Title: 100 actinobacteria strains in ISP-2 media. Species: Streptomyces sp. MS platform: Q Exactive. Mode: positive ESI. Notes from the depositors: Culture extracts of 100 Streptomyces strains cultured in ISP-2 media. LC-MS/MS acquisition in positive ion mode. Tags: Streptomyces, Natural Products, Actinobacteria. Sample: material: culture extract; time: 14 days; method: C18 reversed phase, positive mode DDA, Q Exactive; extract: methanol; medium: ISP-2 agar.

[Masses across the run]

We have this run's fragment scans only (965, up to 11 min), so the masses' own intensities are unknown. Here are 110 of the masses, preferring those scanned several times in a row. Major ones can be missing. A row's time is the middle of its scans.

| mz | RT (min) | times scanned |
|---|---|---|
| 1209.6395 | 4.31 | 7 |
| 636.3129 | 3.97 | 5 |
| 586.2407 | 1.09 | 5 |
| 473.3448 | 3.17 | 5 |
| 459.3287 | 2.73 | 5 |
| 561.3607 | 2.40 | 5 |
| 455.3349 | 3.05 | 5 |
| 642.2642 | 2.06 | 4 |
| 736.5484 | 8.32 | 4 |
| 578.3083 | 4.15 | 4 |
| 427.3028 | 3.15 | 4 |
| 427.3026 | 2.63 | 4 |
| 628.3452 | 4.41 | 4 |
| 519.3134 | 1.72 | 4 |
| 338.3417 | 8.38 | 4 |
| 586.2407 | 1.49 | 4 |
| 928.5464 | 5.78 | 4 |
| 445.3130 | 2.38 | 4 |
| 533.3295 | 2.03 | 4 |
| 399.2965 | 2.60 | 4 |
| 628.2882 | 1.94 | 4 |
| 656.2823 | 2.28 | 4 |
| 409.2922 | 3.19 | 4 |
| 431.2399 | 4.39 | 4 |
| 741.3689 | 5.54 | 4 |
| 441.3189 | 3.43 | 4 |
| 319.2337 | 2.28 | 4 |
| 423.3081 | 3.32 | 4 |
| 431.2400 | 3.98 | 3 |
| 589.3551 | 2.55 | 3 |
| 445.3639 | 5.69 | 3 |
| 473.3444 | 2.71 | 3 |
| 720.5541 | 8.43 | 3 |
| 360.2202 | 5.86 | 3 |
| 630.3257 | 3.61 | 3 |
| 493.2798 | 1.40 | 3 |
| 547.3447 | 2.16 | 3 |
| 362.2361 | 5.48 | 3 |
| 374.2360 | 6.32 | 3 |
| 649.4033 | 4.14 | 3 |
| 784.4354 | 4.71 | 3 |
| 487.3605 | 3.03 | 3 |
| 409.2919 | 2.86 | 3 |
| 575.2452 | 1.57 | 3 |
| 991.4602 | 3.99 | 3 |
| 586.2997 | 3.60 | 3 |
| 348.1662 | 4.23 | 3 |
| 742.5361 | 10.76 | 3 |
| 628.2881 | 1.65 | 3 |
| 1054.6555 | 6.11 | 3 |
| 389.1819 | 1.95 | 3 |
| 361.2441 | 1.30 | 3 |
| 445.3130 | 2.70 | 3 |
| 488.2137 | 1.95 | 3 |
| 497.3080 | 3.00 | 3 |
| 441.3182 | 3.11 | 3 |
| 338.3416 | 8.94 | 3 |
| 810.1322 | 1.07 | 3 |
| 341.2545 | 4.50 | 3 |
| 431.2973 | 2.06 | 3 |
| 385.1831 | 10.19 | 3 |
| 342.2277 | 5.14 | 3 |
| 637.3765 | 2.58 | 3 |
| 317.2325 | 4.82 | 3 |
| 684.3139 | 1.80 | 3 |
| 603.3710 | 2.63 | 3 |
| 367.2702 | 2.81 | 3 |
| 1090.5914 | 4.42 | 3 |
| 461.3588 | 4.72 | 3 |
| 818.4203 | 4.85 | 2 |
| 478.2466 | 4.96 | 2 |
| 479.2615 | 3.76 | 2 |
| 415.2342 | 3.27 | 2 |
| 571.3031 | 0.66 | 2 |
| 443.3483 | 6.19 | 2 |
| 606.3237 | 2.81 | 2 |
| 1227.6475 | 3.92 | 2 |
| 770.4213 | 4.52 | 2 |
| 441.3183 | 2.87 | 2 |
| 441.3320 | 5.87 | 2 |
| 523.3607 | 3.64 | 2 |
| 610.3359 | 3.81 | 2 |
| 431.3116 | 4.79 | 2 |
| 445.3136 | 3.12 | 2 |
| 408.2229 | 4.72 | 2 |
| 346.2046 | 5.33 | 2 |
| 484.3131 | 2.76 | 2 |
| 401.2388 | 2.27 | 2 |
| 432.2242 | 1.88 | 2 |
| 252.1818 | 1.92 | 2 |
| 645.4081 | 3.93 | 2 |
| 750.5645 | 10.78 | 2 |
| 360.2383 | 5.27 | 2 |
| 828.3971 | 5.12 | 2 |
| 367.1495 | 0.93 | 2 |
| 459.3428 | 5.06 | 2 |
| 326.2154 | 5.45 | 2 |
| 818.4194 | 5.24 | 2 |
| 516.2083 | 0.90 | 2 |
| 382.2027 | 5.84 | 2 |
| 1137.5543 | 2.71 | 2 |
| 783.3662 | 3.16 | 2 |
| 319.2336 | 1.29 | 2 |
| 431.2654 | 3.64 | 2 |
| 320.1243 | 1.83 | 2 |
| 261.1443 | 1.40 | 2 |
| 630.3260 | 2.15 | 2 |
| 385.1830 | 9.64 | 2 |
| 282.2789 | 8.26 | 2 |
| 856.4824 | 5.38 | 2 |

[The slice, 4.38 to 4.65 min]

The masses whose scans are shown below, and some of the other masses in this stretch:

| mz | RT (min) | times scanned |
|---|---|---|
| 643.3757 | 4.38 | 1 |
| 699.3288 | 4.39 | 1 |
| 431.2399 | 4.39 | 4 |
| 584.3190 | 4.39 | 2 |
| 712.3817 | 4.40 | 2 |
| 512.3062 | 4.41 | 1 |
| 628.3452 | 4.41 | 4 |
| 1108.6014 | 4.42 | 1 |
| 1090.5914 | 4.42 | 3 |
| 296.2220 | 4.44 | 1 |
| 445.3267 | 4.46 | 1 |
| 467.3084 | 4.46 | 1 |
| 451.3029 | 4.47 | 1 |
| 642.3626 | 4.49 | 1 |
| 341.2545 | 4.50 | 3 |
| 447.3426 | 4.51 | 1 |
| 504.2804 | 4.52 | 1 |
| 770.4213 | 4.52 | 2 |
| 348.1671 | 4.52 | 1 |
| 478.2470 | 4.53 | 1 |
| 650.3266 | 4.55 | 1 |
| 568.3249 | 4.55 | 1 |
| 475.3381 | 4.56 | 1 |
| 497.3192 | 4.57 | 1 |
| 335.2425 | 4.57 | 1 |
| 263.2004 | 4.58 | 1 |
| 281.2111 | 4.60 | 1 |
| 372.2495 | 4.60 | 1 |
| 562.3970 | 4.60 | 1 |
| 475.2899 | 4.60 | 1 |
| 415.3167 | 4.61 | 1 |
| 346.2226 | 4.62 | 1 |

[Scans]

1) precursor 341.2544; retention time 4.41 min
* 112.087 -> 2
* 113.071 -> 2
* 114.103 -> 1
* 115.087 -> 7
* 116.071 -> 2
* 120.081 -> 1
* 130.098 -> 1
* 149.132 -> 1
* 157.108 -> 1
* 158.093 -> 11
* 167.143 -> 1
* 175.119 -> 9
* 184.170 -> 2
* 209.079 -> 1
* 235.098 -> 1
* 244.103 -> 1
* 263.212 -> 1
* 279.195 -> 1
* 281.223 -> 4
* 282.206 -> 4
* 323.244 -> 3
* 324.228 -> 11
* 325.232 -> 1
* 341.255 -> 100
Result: A weak lead: FA 11:1 amide of arginine, C17H32N4O3, [M+H]+. Confidence 0.69.
Peak assignments:
- 341.255: C17H33N4O3+ precursor
- 324.228: C17H30N3O3+ (NH3 lost)
- 323.244: C17H31N4O2+ (H2O lost)
- 282.206: C16H28NO3+ (CH5N3 lost)
- 281.223: C16H29N2O2+ (CH4N2O lost)
- 263.212: C16H27N2O+ (CH6N2O2 lost)
- 184.170: C11H22NO+
- 175.119: C6H15N4O2+
- 167.143: C11H19O+
- 158.093: C6H12N3O2+
- 157.108: C6H13N4O+
- 149.132: C11H17+
- 130.098: C5H12N3O+
- 120.081: C8H10N+
- 116.071: C5H10NO2+
- 115.087: C5H11N2O+
- 114.103: C5H12N3+
- 113.071: C5H9N2O+
- 112.087: C5H10N3+

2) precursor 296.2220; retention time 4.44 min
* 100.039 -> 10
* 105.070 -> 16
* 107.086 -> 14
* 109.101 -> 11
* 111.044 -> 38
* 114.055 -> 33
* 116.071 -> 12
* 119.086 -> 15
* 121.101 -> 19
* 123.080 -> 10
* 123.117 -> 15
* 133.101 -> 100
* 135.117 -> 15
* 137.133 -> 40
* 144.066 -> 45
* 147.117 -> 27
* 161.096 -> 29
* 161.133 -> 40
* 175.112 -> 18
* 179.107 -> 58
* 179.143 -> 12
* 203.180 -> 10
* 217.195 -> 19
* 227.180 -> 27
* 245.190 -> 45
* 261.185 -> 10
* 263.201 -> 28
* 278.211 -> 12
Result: The ion is C17H30NO3+. Confidence 1.00.
Peak assignments:
- 278.211: C17H28NO2+ (H2O lost)
- 261.185: C17H25O2+ (H2O + NH3 lost)
- 217.195: C16H25+ (CH5NO3 lost)
- 203.180: C15H23+ (C2H7NO3 lost)
- 179.143: C12H19O+
- 179.107: C11H15O2+
- 161.133: C12H17+
- 161.096: C11H13O+
- 147.117: C11H15+
- 144.066: C6H10NO3+
- 137.133: C10H17+
- 135.117: C10H15+
- 133.101: C10H13+
- 123.117: C9H15+
- 123.080: C8H11O+
- 121.101: C9H13+
- 119.086: C9H11+
- 116.071: C5H10NO2+
- 114.055: C5H8NO2+
- 111.044: C6H7O2+
- 109.101: C8H13+
- 107.086: C8H11+
- 105.070: C8H9+
- 100.039: C4H6NO2+

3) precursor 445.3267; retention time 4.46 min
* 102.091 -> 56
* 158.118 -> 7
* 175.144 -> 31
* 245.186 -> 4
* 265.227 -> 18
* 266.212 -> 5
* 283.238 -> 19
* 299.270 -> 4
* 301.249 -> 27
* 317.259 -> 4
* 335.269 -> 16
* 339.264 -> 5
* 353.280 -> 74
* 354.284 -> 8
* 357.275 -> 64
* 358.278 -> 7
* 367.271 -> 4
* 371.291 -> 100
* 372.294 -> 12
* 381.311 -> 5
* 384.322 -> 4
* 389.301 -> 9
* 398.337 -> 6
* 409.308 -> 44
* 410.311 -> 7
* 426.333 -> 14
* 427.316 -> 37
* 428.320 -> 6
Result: Tentative composition C23H45N2O6+. Confidence 0.74.
Peak assignments:
- 427.316: C23H43N2O5+ (H2O lost)
- 409.308: C23H41N2O4+ (2 H2O lost)
- 389.301: C20H41N2O5+ (C3H4O lost)
- 381.311: C22H41N2O3+ (CH2O2 + H2O lost)
- 371.291: C20H39N2O4+ (C3H6O2 lost)
- 357.275: C19H37N2O4+ (C4H8O2 lost)
- 353.280: C20H37N2O3+ (C3H8O3 lost)
- 339.264: C19H35N2O3+
- 335.269: C20H35N2O2+
- 317.259: C20H33N2O+
- 301.249: C16H33N2O3+
- 283.238: C16H31N2O2+
- 266.212: C16H28NO2+
- 265.227: C16H29N2O+
- 245.186: C12H25N2O3+
- 175.144: C8H19N2O2+
- 158.118: C8H16NO2+
- 102.091: C5H12NO+

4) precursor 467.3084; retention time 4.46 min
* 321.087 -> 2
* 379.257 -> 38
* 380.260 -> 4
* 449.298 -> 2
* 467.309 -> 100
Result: Tentative composition C23H44N2NaO6+. Another ion of the same compound would help confirm this. Confidence 0.73.
Peak assignments:
- 467.309: C23H44N2NaO6+ precursor
- 449.298: C23H42N2NaO5+ (H2O lost)
- 379.257: C19H36N2NaO4+ (C4H8O2 lost)

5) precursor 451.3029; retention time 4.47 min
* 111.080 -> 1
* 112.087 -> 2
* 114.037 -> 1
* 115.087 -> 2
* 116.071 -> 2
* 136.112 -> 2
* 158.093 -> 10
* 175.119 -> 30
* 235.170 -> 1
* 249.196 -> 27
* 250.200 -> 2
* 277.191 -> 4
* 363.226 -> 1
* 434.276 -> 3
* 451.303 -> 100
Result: Tentative formulas, best first: C22H39N6O4+, score 0.60. If right, neutral C22H38N6O4, [M+H]+. Assuming C22H39N6O4+: assigned product ions: 434.276 C22H36N5O4+, 277.191 C16H25N2O2+, 249.196 C15H25N2O+, 235.170 C15H23O2+, 175.119 C6H15N4O2+, 158.093 C6H12N3O2+, 136.112 C9H14N+, 116.071 C5H10NO2+, 115.087 C5H11N2O+, 112.087 C5H10N3+.

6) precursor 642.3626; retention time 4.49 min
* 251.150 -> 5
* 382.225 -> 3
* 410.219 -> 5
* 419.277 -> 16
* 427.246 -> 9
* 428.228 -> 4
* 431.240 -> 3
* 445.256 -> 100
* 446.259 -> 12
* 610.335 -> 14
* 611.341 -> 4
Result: Likely formula C32H47N7O7 ([M+H]+, ion C32H48N7O7+). Confidence 0.79.
Peak assignments:
- 610.335: C31H44N7O6+ (CH4O lost)

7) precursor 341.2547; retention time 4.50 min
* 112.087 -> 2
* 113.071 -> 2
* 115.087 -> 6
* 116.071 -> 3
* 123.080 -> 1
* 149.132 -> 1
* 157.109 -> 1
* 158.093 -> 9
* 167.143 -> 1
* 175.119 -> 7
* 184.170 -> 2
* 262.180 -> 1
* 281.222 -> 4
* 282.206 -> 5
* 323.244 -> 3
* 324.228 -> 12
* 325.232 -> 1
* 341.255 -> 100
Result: A weak lead: FA 11:1 amide of arginine, C17H32N4O3, [M+H]+. Confidence 0.69.
Peak assignments:
- 341.255: C17H33N4O3+ precursor
- 324.228: C17H30N3O3+ (NH3 lost)
- 323.244: C17H31N4O2+ (H2O lost)
- 282.206: C16H28NO3+ (CH5N3 lost)
- 281.222: C16H29N2O2+ (CH4N2O lost)
- 262.180: C16H24NO2+
- 184.170: C11H22NO+
- 175.119: C6H15N4O2+
- 167.143: C11H19O+
- 158.093: C6H12N3O2+
- 157.109: C6H13N4O+
- 149.132: C11H17+
- 123.080: C8H11O+
- 116.071: C5H10NO2+
- 115.087: C5H11N2O+
- 113.071: C5H9N2O+
- 112.087: C5H10N3+

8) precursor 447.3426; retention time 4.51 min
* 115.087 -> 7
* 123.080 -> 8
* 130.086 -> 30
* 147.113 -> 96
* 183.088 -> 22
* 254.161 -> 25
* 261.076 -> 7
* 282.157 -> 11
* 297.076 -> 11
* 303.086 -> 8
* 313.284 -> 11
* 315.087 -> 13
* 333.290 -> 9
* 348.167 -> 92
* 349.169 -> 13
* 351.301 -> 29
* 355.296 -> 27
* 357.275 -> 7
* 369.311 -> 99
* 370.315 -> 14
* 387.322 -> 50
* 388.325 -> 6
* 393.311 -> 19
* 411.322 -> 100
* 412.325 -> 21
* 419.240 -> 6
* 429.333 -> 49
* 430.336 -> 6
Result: Tentative composition C23H47N2O6+. Confidence 0.58.
Peak assignments:
- 429.333: C23H45N2O5+ (H2O lost)
- 411.322: C23H43N2O4+ (2 H2O lost)
- 393.311: C23H41N2O3+ (3 H2O lost)
- 387.322: C21H43N2O4+ (C2H4O2 lost)
- 369.311: C21H41N2O3+ (C2H6O3 lost)
- 357.275: C19H37N2O4+ (C4H10O2 lost)
- 355.296: C20H39N2O3+ (C3H8O3 lost)
- 351.301: C21H39N2O2+
- 333.290: C21H37N2O+
- 313.284: C18H37N2O2+
- 147.113: C6H15N2O2+
- 130.086: C6H12NO2+
- 123.080: C8H11O+
- 115.087: C5H11N2O+

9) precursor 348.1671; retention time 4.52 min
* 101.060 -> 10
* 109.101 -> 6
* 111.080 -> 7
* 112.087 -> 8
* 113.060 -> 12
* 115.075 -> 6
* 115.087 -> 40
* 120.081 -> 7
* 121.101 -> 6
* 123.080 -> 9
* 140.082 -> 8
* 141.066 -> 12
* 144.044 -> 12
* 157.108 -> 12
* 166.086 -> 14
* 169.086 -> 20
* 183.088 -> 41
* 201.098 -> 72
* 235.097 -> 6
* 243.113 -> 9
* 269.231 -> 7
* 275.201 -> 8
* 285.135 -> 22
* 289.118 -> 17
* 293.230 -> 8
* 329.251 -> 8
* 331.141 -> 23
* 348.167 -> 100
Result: Likely formula C16H21N5O4 ([M+H]+, ion C16H22N5O4+). Confidence 0.83.
Peak assignments:
- 348.167: C16H22N5O4+ precursor
- 331.141: C16H19N4O4+ (NH3 lost)
- 289.118: C15H17N2O4+ (CH5N3 lost)
- 285.135: C15H17N4O2+ (CH5NO2 lost)
- 243.113: C14H15N2O2+
- 201.098: C7H13N4O3+
- 183.088: C7H11N4O2+
- 169.086: C9H13O3+
- 166.086: C9H12NO2+
- 157.108: C6H13N4O+
- 144.044: C9H6NO+
- 141.066: C6H9N2O2+
- 140.082: C6H10N3O+
- 123.080: C8H11O+
- 121.101: C9H13+
- 120.081: C8H10N+
- 115.087: C5H11N2O+
- 115.075: C6H11O2+
- 113.060: C6H9O2+
- 112.087: C5H10N3+
- 111.080: C7H11O+
- 109.101: C8H13+
- 101.060: C5H9O2+

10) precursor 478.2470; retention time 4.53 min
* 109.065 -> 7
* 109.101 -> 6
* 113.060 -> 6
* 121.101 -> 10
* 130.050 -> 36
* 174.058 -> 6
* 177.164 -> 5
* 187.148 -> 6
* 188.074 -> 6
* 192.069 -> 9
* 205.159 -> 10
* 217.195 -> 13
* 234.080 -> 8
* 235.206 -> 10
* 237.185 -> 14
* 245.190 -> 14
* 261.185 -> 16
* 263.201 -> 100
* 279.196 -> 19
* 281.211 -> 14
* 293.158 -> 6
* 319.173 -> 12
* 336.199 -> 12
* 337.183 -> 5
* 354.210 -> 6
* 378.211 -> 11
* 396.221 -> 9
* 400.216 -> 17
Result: Tentative formulas, best first: C22H40NO8S+, score 0.34. Fragments with one fitting formula: 130.050 C5H8NO3+, 121.101 C9H13+, 113.060 C6H9O2+, 109.101 C8H13+, 109.065 C7H9O+.

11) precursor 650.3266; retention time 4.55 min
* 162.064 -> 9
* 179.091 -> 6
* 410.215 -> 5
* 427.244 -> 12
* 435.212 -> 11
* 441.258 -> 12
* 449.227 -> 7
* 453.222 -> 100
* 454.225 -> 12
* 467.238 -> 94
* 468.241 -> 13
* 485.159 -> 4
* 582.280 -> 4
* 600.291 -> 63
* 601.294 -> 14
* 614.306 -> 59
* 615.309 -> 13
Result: Tentative composition C31H45N7NaO7+. Confidence 0.82. Class: Carboxylic acids and derivatives. Another ion of the same compound would help confirm this.
Peak assignments:
- 162.064: C6H9N3NaO+

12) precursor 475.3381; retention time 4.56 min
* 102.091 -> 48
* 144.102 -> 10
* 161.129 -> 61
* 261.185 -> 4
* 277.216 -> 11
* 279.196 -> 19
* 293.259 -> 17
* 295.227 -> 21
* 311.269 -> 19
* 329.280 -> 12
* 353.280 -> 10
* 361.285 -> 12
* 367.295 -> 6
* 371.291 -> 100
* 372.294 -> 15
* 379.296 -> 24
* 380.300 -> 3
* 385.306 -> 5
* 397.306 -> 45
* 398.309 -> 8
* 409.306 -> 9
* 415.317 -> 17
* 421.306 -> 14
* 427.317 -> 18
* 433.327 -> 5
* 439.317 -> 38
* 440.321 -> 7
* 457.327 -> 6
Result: Tentative formulas, best first: C24H47N2O7+, score 0.61. If right, neutral C24H46N2O7, [M+H]+. Assuming C24H47N2O7+: fragment formulas: 457.327 C24H45N2O6+, 439.317 C24H43N2O5+, 433.327 C22H45N2O6+, 427.317 C23H43N2O5+, 421.306 C24H41N2O4+, 415.317 C22H43N2O5+, 409.306 C23H41N2O4+, 397.306 C22H41N2O4+, 385.306 C21H41N2O4+, 379.296 C22H39N2O3+, 371.291 C20H39N2O4+, 367.295 C21H39N2O3+, 361.285 C22H37N2O2+, 353.280 C20H37N2O3+, 329.280 C18H37N2O3+, 311.269 C18H35N2O2+, 295.227 C18H31O3+, 293.259 C18H33N2O+, 161.129 C7H17N2O2+, 144.102 C7H14NO2+, 102.091 C5H12NO+. Neutral losses: 2 H2O to 439.317, 3 H2O to 421.306, C2H4O2 to 415.317, C6H10O4 to 329.280.

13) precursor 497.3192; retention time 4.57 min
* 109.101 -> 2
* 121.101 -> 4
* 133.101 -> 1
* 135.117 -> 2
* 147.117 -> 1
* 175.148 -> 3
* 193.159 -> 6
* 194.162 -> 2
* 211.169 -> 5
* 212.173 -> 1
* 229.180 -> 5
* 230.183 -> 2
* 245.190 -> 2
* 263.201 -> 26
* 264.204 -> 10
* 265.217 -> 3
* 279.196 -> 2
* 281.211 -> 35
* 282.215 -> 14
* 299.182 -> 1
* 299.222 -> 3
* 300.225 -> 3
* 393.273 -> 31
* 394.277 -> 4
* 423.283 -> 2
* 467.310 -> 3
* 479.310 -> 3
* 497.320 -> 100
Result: Fragments with one fitting formula: 135.117 C10H15+, 121.101 C9H13+, 109.101 C8H13+.

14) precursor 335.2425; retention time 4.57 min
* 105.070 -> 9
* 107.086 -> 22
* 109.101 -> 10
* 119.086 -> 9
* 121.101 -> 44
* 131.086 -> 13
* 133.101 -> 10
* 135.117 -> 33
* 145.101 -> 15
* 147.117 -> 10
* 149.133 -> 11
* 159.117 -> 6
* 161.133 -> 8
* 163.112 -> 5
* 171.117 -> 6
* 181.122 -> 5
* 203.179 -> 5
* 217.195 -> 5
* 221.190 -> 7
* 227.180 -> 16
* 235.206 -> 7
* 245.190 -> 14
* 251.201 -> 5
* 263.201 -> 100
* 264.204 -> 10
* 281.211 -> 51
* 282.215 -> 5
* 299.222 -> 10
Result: Likely formula C17H34O6 ([M+H]+, ion C17H35O6+). Confidence 0.98.
Peak assignments:
- 299.222: C17H31O4+ (2 H2O lost)
- 281.211: C17H29O3+ (3 H2O lost)
- 263.201: C17H27O2+
- 251.201: C16H27O2+
- 245.190: C17H25O+
- 235.206: C16H27O+
- 221.190: C15H25O+
- 217.195: C16H25+
- 203.179: C15H23+
- 181.122: C11H17O2+
- 171.117: C13H15+
- 163.112: C11H15O+
- 161.133: C12H17+
- 159.117: C12H15+
- 149.133: C11H17+
- 147.117: C11H15+
- 145.101: C11H13+
- 135.117: C10H15+
- 133.101: C10H13+
- 131.086: C10H11+
- 121.101: C9H13+
- 119.086: C9H11+
- 109.101: C8H13+
- 107.086: C8H11+
- 105.070: C8H9+

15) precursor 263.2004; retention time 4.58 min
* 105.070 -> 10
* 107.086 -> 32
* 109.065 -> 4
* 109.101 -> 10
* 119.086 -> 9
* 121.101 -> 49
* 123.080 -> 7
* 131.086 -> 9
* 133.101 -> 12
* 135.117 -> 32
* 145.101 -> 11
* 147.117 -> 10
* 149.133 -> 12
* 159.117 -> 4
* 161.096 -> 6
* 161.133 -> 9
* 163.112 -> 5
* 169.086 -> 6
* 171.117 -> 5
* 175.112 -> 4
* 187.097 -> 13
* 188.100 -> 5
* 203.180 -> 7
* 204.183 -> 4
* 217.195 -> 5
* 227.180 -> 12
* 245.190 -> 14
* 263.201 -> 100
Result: The ion is C17H27O2+. Confidence 1.00.
Peak assignments:
- 263.201: C17H27O2+ precursor
- 245.190: C17H25O+ (H2O lost)
- 227.180: C17H23+ (2 H2O lost)
- 217.195: C16H25+ (CH2O2 lost)
- 203.180: C15H23+ (C2H4O2 lost)
- 175.112: C12H15O+ (C5H12O lost)
- 163.112: C11H15O+
- 161.133: C12H17+
- 161.096: C11H13O+
- 159.117: C12H15+
- 149.133: C11H17+
- 147.117: C11H15+
- 145.101: C11H13+
- 135.117: C10H15+
- 133.101: C10H13+
- 131.086: C10H11+
- 123.080: C8H11O+
- 121.101: C9H13+
- 119.086: C9H11+
- 109.101: C8H13+
- 109.065: C7H9O+
- 107.086: C8H11+
- 105.070: C8H9+

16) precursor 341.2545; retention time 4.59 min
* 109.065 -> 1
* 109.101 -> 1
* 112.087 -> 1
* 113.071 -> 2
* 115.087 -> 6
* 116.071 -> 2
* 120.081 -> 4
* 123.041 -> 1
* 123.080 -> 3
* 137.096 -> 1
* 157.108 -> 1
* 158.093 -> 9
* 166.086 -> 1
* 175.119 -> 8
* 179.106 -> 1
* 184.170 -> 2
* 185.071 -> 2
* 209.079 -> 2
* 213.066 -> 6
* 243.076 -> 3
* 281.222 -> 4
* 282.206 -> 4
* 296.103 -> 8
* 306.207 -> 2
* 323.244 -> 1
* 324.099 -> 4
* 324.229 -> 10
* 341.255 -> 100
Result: Probably FA 11:1 amide of arginine, C17H32N4O3, as [M+H]+. Confidence 0.78.
Peak assignments:
- 341.255: C17H33N4O3+ precursor
- 324.229: C17H30N3O3+ (NH3 lost)
- 323.244: C17H31N4O2+ (H2O lost)
- 282.206: C16H28NO3+ (CH5N3 lost)
- 281.222: C16H29N2O2+ (CH4N2O lost)
- 185.071: C11H9N2O+
- 184.170: C11H22NO+
- 179.106: C11H15O2+
- 175.119: C6H15N4O2+
- 166.086: C9H12NO2+
- 158.093: C6H12N3O2+
- 157.108: C6H13N4O+
- 137.096: C9H13O+
- 123.080: C8H11O+
- 120.081: C8H10N+
- 116.071: C5H10NO2+
- 115.087: C5H11N2O+
- 113.071: C5H9N2O+
- 112.087: C5H10N3+
- 109.101: C8H13+
- 109.065: C7H9O+

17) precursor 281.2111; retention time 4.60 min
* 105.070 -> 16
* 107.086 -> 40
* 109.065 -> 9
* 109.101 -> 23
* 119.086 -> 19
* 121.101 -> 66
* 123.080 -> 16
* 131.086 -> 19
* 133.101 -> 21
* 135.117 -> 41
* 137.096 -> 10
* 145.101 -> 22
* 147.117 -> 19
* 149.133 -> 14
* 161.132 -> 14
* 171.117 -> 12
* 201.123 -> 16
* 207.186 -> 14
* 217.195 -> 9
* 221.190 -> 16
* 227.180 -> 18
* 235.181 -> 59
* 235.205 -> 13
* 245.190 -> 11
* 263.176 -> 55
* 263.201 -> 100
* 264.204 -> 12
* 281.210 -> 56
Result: The ion is C17H29O3+. Confidence 0.99.
Peak assignments:
- 281.210: C17H29O3+ precursor
- 263.201: C17H27O2+ (H2O lost)
- 245.190: C17H25O+ (2 H2O lost)
- 235.205: C16H27O+ (CH2O2 lost)
- 227.180: C17H23+ (3 H2O lost)
- 221.190: C15H25O+ (C2H4O2 lost)
- 217.195: C16H25+ (CH2O2 + H2O lost)
- 161.132: C12H17+
- 149.133: C11H17+
- 147.117: C11H15+
- 145.101: C11H13+
- 137.096: C9H13O+
- 135.117: C10H15+
- 133.101: C10H13+
- 131.086: C10H11+
- 123.080: C8H11O+
- 121.101: C9H13+
- 119.086: C9H11+
- 109.101: C8H13+
- 109.065: C7H9O+
- 107.086: C8H11+
- 105.070: C8H9+

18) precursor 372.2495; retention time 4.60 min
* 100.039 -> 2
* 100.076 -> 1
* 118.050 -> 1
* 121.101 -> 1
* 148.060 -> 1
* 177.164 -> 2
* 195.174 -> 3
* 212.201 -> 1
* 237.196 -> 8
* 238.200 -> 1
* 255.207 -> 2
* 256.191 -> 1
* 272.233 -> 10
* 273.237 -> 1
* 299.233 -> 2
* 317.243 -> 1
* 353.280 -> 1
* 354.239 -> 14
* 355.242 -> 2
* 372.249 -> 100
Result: Likely formula C18H33N3O5 ([M+H]+, ion C18H34N3O5+). Confidence 0.95.
Peak assignments:
- 372.249: C18H34N3O5+ precursor
- 354.239: C18H32N3O4+ (H2O lost)
- 317.243: C16H33N2O4+ (C2HNO lost)
- 299.233: C16H31N2O3+ (C2H3NO2 lost)
- 272.233: C14H30N3O2+
- 255.207: C14H27N2O2+
- 237.196: C14H25N2O+
- 212.201: C13H26NO+
- 195.174: C13H23O+
- 177.164: C13H21+
- 148.060: C5H10NO4+
- 121.101: C9H13+
- 100.076: C5H10NO+
- 100.039: C4H6NO2+

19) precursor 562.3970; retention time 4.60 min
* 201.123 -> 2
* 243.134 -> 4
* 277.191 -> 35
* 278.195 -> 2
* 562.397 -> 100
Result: No annotation.

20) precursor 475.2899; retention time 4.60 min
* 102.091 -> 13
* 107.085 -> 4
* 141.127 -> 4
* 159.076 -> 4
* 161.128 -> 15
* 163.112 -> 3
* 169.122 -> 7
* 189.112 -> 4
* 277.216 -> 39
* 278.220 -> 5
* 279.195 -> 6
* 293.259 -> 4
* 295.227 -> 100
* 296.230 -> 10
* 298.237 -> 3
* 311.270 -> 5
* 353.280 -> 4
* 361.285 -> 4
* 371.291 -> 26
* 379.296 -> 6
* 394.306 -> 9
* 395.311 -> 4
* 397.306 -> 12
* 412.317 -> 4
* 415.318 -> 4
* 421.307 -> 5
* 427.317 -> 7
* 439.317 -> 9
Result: Tentative composition C24H43O9+. Confidence 0.89.
Peak assignments:
- 295.227: C18H31O3+
- 279.195: C17H27O3+
- 277.216: C18H29O2+
- 169.122: C10H17O2+
- 141.127: C9H17O+

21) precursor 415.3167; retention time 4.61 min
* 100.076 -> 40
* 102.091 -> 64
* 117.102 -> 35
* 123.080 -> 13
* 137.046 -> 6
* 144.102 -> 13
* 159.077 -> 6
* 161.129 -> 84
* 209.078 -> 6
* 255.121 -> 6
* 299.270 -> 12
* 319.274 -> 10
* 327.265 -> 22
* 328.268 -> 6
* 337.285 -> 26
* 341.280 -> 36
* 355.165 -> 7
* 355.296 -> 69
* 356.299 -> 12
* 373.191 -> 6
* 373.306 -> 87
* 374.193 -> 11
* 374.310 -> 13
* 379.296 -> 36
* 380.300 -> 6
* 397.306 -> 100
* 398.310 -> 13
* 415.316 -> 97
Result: The ion is C22H43N2O5+. Confidence 0.93.
Peak assignments:
- 415.316: C22H43N2O5+ precursor
- 397.306: C22H41N2O4+ (H2O lost)
- 379.296: C22H39N2O3+ (2 H2O lost)
- 373.306: C20H41N2O4+ (C2H2O lost)
- 355.296: C20H39N2O3+ (C2H4O2 lost)
- 341.280: C19H37N2O3+ (C3H6O2 lost)
- 337.285: C20H37N2O2+ (C2H6O3 lost)
- 327.265: C18H35N2O3+ (C4H8O2 lost)
- 319.274: C20H35N2O+
- 299.270: C17H35N2O2+
- 161.129: C7H17N2O2+
- 159.077: C6H11N2O3+
- 144.102: C7H14NO2+
- 123.080: C8H11O+
- 117.102: C5H13N2O+
- 102.091: C5H12NO+
- 100.076: C5H10NO+

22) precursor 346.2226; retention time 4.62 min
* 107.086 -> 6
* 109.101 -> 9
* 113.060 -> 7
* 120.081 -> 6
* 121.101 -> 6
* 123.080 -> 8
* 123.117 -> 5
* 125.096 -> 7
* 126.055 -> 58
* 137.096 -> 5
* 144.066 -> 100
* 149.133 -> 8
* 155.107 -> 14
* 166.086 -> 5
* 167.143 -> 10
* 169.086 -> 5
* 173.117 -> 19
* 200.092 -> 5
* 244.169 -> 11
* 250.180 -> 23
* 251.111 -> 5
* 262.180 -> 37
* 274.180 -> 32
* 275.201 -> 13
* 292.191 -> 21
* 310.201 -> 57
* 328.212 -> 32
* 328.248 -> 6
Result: Likely formula C17H31NO6 ([M+H]+, ion C17H32NO6+). Confidence 0.84.
Peak assignments:
- 328.212: C17H30NO5+ (H2O lost)
- 310.201: C17H28NO4+ (2 H2O lost)
- 292.191: C17H26NO3+ (3 H2O lost)
- 274.180: C17H24NO2+
- 262.180: C16H24NO2+
- 250.180: C15H24NO2+
- 244.169: C16H22NO+
- 200.092: C9H14NO4+
- 173.117: C9H17O3+
- 169.086: C9H13O3+
- 167.143: C11H19O+
- 166.086: C9H12NO2+
- 155.107: C9H15O2+
- 149.133: C11H17+
- 144.066: C6H10NO3+
- 137.096: C9H13O+
- 126.055: C6H8NO2+
- 125.096: C8H13O+
- 123.117: C9H15+
- 123.080: C8H11O+
- 121.101: C9H13+
- 120.081: C8H10N+
- 113.060: C6H9O2+
- 109.101: C8H13+
- 107.086: C8H11+

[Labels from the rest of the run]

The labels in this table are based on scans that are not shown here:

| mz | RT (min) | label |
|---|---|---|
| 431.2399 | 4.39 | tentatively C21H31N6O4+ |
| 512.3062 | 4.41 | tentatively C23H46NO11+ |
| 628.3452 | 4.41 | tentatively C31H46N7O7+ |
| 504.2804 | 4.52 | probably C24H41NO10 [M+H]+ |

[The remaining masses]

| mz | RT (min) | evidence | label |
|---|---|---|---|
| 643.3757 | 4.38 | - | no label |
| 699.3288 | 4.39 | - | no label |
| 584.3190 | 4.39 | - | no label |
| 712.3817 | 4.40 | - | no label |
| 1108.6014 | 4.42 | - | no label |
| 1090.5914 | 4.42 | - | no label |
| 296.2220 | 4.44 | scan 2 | C17H30NO3+ |
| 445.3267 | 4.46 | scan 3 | tentatively C23H45N2O6+ |
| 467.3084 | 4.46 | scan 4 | tentatively C23H44N2NaO6+ |
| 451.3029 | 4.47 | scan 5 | no label |
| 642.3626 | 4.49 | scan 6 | probably C32H47N7O7 [M+H]+ |
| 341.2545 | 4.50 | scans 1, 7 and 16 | likely FA 11:1 amide of arginine, C17H32N4O3 [M+H]+ |
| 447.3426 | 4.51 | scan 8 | tentatively C23H47N2O6+ |
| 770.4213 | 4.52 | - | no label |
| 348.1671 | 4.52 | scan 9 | probably C16H21N5O4 [M+H]+ |
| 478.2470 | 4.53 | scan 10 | no label |
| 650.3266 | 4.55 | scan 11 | tentatively C31H45N7NaO7+ |
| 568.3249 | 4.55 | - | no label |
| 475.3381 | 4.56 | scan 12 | no label |
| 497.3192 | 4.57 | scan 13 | no label |
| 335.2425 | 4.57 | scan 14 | probably C17H34O6 [M+H]+ |
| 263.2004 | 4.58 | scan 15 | C17H27O2+ |
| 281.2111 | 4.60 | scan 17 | C17H29O3+ |
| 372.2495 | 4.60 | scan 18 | probably C18H33N3O5 [M+H]+ |
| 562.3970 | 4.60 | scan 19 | no label |
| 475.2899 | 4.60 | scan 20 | tentatively C24H43O9+ |
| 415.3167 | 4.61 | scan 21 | C22H43N2O5+ |
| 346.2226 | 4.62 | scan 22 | probably C17H31NO6 [M+H]+ |